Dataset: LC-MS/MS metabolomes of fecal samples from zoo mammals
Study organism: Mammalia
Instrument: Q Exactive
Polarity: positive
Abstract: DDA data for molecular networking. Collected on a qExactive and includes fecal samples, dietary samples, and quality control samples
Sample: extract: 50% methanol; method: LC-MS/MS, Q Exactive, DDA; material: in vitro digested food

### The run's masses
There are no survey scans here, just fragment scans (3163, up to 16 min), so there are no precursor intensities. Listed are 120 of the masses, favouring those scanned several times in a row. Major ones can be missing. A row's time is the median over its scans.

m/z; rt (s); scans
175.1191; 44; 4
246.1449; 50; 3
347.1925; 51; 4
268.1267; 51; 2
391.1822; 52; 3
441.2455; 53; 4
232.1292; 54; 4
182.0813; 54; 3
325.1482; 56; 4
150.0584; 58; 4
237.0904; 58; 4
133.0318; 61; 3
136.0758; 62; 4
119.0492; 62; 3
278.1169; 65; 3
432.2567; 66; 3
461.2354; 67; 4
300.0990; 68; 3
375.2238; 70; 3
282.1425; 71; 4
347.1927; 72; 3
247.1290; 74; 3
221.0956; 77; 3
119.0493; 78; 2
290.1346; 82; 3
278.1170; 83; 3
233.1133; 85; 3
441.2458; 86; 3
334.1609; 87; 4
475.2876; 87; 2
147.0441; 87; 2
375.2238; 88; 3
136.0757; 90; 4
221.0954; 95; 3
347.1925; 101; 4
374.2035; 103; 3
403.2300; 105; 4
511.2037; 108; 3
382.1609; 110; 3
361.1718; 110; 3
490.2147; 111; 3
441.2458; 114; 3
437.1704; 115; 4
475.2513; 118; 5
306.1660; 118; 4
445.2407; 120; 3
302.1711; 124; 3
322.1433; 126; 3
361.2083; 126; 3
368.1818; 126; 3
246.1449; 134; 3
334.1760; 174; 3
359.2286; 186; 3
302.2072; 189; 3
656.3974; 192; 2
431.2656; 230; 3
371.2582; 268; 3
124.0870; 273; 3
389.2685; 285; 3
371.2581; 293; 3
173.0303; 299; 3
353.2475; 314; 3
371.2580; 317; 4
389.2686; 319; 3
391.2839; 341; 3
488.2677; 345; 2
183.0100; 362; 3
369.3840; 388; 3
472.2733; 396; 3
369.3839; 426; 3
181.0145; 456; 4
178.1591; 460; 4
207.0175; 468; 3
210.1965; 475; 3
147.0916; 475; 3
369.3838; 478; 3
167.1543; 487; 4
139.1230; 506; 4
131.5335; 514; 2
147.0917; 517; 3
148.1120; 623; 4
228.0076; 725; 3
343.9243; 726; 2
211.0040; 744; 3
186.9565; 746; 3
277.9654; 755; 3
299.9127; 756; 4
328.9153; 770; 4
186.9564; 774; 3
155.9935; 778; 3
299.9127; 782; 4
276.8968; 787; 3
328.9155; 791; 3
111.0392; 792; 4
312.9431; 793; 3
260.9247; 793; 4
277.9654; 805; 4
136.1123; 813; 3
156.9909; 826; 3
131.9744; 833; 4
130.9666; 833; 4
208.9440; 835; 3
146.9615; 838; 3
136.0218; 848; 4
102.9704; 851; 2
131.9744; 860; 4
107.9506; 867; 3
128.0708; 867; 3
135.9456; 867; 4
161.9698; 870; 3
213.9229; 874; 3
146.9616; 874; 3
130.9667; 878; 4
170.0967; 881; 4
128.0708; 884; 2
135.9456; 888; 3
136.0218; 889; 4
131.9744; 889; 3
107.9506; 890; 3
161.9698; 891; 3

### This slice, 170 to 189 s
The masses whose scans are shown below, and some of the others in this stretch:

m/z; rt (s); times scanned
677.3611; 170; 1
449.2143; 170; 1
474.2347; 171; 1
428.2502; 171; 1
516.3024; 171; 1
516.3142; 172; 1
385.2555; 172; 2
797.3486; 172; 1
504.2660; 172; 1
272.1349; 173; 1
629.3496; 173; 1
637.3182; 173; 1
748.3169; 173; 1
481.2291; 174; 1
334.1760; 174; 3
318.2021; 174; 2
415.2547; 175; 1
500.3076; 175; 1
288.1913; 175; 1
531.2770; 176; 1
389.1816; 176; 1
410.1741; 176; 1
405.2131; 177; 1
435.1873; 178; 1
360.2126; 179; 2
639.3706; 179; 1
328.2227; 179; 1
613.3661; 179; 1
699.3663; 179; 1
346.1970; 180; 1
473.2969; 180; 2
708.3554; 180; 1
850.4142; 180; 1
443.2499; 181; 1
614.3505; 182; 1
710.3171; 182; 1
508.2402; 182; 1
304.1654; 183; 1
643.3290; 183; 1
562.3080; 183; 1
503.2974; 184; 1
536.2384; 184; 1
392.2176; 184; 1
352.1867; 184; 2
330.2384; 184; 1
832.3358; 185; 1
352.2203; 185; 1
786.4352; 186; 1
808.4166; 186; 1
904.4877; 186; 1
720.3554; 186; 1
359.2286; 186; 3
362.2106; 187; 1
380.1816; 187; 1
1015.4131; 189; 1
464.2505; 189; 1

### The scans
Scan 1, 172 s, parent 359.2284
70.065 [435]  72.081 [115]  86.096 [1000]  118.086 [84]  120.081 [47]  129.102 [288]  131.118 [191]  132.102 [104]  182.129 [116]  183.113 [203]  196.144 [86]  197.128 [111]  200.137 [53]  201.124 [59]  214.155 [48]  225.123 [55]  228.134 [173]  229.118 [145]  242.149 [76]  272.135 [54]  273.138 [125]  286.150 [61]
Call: C16H31N4O5+; most likely C16H30N4O5 as [M+H]+. No structure assigned. Estimated probability 0.95.

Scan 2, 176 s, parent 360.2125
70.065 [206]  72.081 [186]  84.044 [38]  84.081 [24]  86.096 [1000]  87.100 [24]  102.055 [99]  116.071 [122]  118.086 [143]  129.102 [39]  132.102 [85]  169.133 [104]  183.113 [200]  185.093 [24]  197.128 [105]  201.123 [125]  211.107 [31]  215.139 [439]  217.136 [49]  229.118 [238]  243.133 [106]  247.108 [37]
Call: C16H30N3O6+; most likely C16H29N3O6 as [M+H]+. No structure assigned. A better scan would help confirm this. Estimated probability 0.86.

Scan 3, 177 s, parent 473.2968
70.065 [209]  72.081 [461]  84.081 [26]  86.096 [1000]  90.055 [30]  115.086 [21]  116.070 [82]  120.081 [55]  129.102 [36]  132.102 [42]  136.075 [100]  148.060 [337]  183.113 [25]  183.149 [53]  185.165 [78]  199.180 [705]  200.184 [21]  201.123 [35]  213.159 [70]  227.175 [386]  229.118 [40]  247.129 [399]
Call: Ion formula C22H41N4O7+; adduct and structure open. Estimated probability 1.00.

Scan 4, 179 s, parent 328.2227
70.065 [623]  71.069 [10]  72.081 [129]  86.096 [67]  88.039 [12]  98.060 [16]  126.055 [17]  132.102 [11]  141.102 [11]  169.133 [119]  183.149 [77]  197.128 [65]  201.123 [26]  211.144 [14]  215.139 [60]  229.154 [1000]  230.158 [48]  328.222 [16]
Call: Tentatively Diprotin B, CC(C)CC(NC(=O)C1CCCN1C(=O)C(N)C(C)C)C(=O)O or a related isomer (C16H29N3O4, [M+H]+). Estimated probability 0.52. Class: Carboxylic acids and derivatives.
Possible structures for C16H29N3O4 [M+H]+ (probability):
  Diprotin B, CC(C)CC(NC(=O)C1CCCN1C(=O)C(N)C(C)C)C(=O)O, p=30%
  CCC(C)C(NC(=O)C1CCCN1C(=O)C(N)C(C)C)C(=O)O, p=11%
  something else, p=59%

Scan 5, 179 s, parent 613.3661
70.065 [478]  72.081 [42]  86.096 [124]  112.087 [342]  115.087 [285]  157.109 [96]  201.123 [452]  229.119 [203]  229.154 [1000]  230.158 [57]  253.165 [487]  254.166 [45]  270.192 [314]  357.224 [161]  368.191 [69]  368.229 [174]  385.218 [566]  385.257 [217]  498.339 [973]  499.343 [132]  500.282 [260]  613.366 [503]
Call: Tentative composition C27H49N8O8+. Estimated probability 0.58.

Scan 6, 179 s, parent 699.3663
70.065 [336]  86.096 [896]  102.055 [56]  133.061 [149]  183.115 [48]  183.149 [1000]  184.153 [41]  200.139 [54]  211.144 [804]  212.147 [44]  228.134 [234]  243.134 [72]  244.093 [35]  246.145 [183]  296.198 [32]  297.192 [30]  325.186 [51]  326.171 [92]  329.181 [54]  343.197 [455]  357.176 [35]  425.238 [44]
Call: By mass alone: 102.055 C4H8NO2+, 86.096 C5H12N+, 70.065 C4H8N+. Commonly read as 86.096 (leucine or isoleucine immonium), 70.065 (proline immonium), though other structures fit. Ranked ion formulas (unconfirmed): C29H55N4O15+, score 0.24. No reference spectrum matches.

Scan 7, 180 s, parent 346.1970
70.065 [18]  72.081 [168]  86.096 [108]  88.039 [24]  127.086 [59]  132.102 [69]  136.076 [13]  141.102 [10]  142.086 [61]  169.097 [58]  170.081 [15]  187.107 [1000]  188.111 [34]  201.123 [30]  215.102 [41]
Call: Tentatively Asp-Val-Leu, CC(C)CC(NC(=O)C(NC(=O)C(N)CC(=O)O)C(C)C)C(=O)O or a related isomer (C15H27N3O6, [M+H]+). Estimated probability 0.51. Class: Polypeptides.
Possible structures for C15H27N3O6 [M+H]+ (probability):
  Asp-Val-Leu, CC(C)CC(NC(=O)C(NC(=O)C(N)CC(=O)O)C(C)C)C(=O)O, p=18%
  Asp-Val-Ile, CCC(C)C(NC(=O)C(NC(=O)C(N)CC(=O)O)C(C)C)C(=O)O, p=8%
  something else, p=74%

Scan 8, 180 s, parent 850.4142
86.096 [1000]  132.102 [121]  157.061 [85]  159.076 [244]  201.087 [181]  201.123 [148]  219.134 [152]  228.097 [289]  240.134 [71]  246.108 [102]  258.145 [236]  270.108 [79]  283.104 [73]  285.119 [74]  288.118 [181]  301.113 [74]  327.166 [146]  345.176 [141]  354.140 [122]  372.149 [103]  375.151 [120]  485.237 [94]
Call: By mass alone: 159.076 C6H11N2O3+, 157.061 C6H9N2O3+, 132.102 C6H14NO2+, 86.096 C5H12N+. Commonly read as 86.096 (leucine or isoleucine immonium), though other structures fit. No confident formula. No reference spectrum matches.

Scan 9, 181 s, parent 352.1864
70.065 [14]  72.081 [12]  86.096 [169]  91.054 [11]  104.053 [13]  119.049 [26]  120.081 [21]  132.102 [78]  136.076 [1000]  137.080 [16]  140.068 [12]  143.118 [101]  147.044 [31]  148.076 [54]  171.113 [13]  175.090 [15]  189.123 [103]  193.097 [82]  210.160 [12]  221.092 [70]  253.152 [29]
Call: Tentatively Tyr-Gly-Leu, CC(C)CC(NC(=O)CNC(=O)C(N)Cc1ccc(O)cc1)C(=O)O or a related isomer (C17H25N3O5, [M+H]+). Estimated probability 0.52.
Possible structures for C17H25N3O5 [M+H]+ (probability):
  Tyr-Gly-Leu, CC(C)CC(NC(=O)CNC(=O)C(N)Cc1ccc(O)cc1)C(=O)O, p=24%
  Tyr-Gly-Ile, CCC(C)C(NC(=O)CNC(=O)C(N)Cc1ccc(O)cc1)C(=O)O, p=7%
  something else, p=69%

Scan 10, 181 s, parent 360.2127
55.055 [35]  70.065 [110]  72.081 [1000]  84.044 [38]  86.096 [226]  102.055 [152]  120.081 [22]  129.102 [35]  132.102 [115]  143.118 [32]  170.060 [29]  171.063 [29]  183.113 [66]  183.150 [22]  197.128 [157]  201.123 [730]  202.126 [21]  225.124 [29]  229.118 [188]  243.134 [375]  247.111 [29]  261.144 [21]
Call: C16H30N3O6+; most likely C16H29N3O6 as [M+H]+. No structure assigned. Estimated probability 0.96.
Possible structures for C16H29N3O6 [M+H]+ (probability):
  Val-Glu-Ile, CCC(C)C(NC(=O)C(CCC(=O)O)NC(=O)C(N)C(C)C)C(=O)O, p=7%
  Glu-Val-Ile, CCC(C)C(NC(=O)C(NC(=O)C(N)CCC(=O)O)C(C)C)C(=O)O, p=3%
  something else, p=90%

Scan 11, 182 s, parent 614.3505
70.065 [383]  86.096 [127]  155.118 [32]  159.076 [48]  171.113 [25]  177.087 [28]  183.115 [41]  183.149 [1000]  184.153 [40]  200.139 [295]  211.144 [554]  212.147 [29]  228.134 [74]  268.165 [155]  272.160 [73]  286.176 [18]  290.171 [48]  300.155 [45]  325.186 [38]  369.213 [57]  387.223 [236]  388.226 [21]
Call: Tentative composition C27H48N7O9+. Estimated probability 0.55.

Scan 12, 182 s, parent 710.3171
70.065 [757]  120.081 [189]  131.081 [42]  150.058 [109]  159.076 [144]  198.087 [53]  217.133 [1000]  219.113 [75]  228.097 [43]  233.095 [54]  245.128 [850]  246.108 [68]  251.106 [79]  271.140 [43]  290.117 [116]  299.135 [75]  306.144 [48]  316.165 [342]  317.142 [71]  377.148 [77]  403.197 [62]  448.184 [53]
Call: By mass alone: 159.076 C6H11N2O3+, 120.081 C8H10N+, 70.065 C4H8N+. Commonly read as 120.081 (phenylalanine immonium), 70.065 (proline immonium), though other structures fit. No confident formula. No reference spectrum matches.

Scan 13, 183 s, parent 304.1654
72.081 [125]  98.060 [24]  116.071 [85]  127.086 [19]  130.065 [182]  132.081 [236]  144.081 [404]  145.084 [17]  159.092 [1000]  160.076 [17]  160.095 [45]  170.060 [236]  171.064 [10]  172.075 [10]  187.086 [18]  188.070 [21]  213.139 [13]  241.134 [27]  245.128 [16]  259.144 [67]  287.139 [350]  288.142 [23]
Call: Losses from the precursor: NH3 to 287.139. [M+H]+ of C16H21N3O3; probably tryptophylvaline, CC(C)C(NC(=O)C(N)Cc1c[nH]c2ccccc12)C(=O)O or a near isomer. Estimated probability 0.75. Class: Carboxylic acids and derivatives.

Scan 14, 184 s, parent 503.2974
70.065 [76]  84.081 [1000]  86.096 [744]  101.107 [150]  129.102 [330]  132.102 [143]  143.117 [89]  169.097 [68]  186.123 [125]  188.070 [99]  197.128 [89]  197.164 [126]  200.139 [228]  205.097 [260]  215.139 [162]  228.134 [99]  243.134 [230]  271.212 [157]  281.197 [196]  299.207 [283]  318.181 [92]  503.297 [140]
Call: C25H39N6O5+; most likely C25H38N6O5 as [M+H]+. No structure assigned. Estimated probability 0.77. Class: Polypeptides.

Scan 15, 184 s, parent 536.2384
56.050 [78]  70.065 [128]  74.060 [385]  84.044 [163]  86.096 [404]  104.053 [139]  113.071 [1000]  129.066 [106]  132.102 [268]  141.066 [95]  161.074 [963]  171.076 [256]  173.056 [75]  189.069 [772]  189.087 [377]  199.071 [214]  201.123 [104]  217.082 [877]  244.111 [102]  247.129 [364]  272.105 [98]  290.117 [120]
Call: Tentative composition C21H38N5O9S+. Estimated probability 0.55.

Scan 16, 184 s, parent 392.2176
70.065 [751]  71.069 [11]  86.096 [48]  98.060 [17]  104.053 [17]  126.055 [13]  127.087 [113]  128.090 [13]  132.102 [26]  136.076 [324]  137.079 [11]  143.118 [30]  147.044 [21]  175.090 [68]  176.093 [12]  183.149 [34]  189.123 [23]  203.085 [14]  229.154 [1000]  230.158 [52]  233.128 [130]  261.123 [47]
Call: Tentatively Tyr-Pro-Ile, CCC(C)C(NC(=O)C1CCCN1C(=O)C(N)Cc1ccc(O)cc1)C(=O)O or a related isomer (C20H29N3O5, [M+H]+). Estimated probability 0.53.
Possible structures for C20H29N3O5 [M+H]+ (probability):
  Tyr-Pro-Ile, CCC(C)C(NC(=O)C1CCCN1C(=O)C(N)Cc1ccc(O)cc1)C(=O)O, p=18%
  Tyr-Pro-Leu, CC(C)CC(NC(=O)C1CCCN1C(=O)C(N)Cc1ccc(O)cc1)C(=O)O, p=18%
  something else, p=64%

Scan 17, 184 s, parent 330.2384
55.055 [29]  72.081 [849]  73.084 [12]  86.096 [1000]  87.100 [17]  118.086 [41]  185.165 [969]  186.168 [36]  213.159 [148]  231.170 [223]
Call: C16H32N3O4+; most likely C16H31N3O4 as [M+H]+. No structure assigned. Estimated probability 0.99. Class: Polypeptides.
Possible structures for C16H31N3O4 [M+H]+ (probability):
  Leu-Val-Val, CC(C)CC(N)C(=O)NC(C(=O)NC(C(=O)O)C(C)C)C(C)C, p=11%
  Ile-Val-Val, CCC(C)C(N)C(=O)NC(C(=O)NC(C(=O)O)C(C)C)C(C)C, p=5%
  Val-Ile-Val, CCC(C)C(NC(=O)C(N)C(C)C)C(=O)NC(C(=O)O)C(C)C, p=5%
  Val-Leu-Val, CC(C)CC(NC(=O)C(N)C(C)C)C(=O)NC(C(=O)O)C(C)C, p=3%
  something else, p=76%

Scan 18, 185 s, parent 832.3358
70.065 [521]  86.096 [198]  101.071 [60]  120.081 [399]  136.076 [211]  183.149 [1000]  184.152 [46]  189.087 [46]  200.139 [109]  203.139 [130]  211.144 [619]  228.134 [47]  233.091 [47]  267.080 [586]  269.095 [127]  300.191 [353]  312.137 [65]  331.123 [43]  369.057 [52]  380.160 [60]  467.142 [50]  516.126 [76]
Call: By mass alone: 136.076 C8H10NO+, 120.081 C8H10N+, 101.071 C4H9N2O+, 86.096 C5H12N+, 70.065 C4H8N+. Commonly read as 136.076 (tyrosine immonium), 120.081 (phenylalanine immonium), 86.096 (leucine or isoleucine immonium), though other structures fit. No confident formula. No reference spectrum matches.

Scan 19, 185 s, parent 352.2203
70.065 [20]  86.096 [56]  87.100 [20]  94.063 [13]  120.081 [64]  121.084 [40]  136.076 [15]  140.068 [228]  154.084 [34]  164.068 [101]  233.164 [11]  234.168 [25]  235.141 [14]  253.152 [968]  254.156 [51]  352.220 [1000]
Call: Appears at about the same time as scan 17, and together they fit one molecule, C16H31N3O4, as [M+H]+ there and [M+Na]+ here. That would make the ion C16H31N3NaO4+.

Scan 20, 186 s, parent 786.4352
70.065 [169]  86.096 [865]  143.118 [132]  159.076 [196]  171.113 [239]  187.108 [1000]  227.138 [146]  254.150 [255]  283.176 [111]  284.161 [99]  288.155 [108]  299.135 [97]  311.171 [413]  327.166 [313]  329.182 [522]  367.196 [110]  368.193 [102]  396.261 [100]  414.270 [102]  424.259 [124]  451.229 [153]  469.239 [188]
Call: Tentative composition C34H60N9O12+. Estimated probability 0.59.

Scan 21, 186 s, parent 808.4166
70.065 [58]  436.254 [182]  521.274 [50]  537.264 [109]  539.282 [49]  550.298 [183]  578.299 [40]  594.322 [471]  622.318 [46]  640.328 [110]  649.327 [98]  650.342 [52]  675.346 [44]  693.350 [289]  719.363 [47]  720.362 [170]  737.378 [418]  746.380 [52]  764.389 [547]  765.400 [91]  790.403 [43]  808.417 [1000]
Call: Tentative composition C34H59N9NaO12+. Estimated probability 0.60.

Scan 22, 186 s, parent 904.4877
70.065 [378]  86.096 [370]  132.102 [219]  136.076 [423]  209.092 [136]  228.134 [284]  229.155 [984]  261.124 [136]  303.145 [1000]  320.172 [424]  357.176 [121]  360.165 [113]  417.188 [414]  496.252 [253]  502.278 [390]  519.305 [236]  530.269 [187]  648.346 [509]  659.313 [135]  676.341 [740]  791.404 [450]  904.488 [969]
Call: By mass alone: 136.076 C8H10NO+, 132.102 C6H14NO2+, 86.096 C5H12N+, 70.065 C4H8N+. Commonly read as 136.076 (tyrosine immonium), 86.096 (leucine or isoleucine immonium), 70.065 (proline immonium), though other structures fit. No confident formula. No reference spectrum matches.

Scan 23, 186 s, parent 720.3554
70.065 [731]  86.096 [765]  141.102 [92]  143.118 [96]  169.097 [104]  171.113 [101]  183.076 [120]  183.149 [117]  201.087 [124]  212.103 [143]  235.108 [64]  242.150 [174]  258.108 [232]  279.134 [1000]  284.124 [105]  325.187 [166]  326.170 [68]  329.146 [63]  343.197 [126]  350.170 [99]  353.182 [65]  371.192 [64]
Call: By mass alone: 171.113 C8H15N2O2+, 169.097 C8H13N2O2+, 143.118 C7H15N2O+, 86.096 C5H12N+, 70.065 C4H8N+. Commonly read as 86.096 (leucine or isoleucine immonium), 70.065 (proline immonium), though other structures fit. Ranked ion formulas (unconfirmed): C32H54N3O15+, score 0.12. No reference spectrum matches.

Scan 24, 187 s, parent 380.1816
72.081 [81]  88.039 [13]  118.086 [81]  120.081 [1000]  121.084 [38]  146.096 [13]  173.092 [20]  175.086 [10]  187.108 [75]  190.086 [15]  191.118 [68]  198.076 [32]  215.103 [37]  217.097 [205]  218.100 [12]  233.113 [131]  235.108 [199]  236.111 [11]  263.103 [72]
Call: [M+H]+ of C18H25N3O6; probably Phe-Asp-Val, CC(C)C(NC(=O)C(CC(=O)O)NC(=O)C(N)Cc1ccccc1)C(=O)O or a near isomer. Estimated probability 0.72. Class: Carboxylic acids and derivatives.

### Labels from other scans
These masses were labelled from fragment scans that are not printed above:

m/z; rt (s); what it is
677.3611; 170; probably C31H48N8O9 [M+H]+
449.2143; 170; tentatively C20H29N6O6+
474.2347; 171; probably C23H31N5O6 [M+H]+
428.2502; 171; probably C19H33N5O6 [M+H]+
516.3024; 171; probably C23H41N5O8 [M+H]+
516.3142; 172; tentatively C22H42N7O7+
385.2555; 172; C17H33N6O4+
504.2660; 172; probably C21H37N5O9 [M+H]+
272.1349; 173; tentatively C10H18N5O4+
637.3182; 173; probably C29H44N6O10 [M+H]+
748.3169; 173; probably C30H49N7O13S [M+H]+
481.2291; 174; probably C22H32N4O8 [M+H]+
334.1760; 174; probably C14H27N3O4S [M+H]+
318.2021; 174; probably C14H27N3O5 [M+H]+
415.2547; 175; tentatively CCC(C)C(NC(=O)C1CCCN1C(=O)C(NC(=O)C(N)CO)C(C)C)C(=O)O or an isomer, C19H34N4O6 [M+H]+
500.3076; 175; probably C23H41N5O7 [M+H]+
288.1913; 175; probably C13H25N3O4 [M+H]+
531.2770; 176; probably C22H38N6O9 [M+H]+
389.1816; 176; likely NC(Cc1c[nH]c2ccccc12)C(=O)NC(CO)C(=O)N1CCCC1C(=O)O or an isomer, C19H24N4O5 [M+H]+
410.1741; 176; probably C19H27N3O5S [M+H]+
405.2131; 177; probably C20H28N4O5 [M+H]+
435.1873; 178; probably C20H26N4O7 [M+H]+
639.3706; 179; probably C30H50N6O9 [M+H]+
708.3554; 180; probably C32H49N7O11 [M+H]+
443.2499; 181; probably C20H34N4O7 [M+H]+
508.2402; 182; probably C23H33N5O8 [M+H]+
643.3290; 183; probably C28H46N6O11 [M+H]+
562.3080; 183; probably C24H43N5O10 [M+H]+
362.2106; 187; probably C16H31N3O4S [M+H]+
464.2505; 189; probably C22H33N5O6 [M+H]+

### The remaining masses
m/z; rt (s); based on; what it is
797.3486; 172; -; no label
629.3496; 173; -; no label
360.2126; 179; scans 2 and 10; probably C16H29N3O6 [M+H]+
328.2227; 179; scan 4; tentatively Diprotin B or an isomer, C16H29N3O4 [M+H]+
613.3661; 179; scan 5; tentatively C27H49N8O8+
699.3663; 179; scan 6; no label
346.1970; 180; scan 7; tentatively Asp-Val-Leu or an isomer, C15H27N3O6 [M+H]+
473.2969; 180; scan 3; C22H41N4O7+
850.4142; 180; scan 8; no label
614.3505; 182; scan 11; tentatively C27H48N7O9+
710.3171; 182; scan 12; no label
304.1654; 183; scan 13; likely tryptophylvaline or an isomer, C16H21N3O3 [M+H]+
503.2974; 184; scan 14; probably C25H38N6O5 [M+H]+
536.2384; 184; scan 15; tentatively C21H38N5O9S+
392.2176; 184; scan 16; tentatively Tyr-Pro-Ile or an isomer, C20H29N3O5 [M+H]+
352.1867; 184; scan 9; tentatively Tyr-Gly-Leu or an isomer, C17H25N3O5 [M+H]+
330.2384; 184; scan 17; probably C16H31N3O4 [M+H]+
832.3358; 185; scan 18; no label
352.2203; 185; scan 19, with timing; probably [M+Na]+ of the molecule that gives 330.2384 (C16H31N3O4)
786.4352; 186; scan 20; tentatively C34H60N9O12+
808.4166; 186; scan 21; tentatively C34H59N9NaO12+
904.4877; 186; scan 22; no label
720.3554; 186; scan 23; no label
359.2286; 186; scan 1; probably C16H30N4O5 [M+H]+
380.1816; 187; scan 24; likely Phe-Asp-Val or an isomer, C18H25N3O6 [M+H]+
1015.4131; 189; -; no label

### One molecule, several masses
- At 184 s, 2 masses probably come from one molecule, C16H31N3O4: 330.2384 [M+H]+ and 352.2203 [M+Na]+.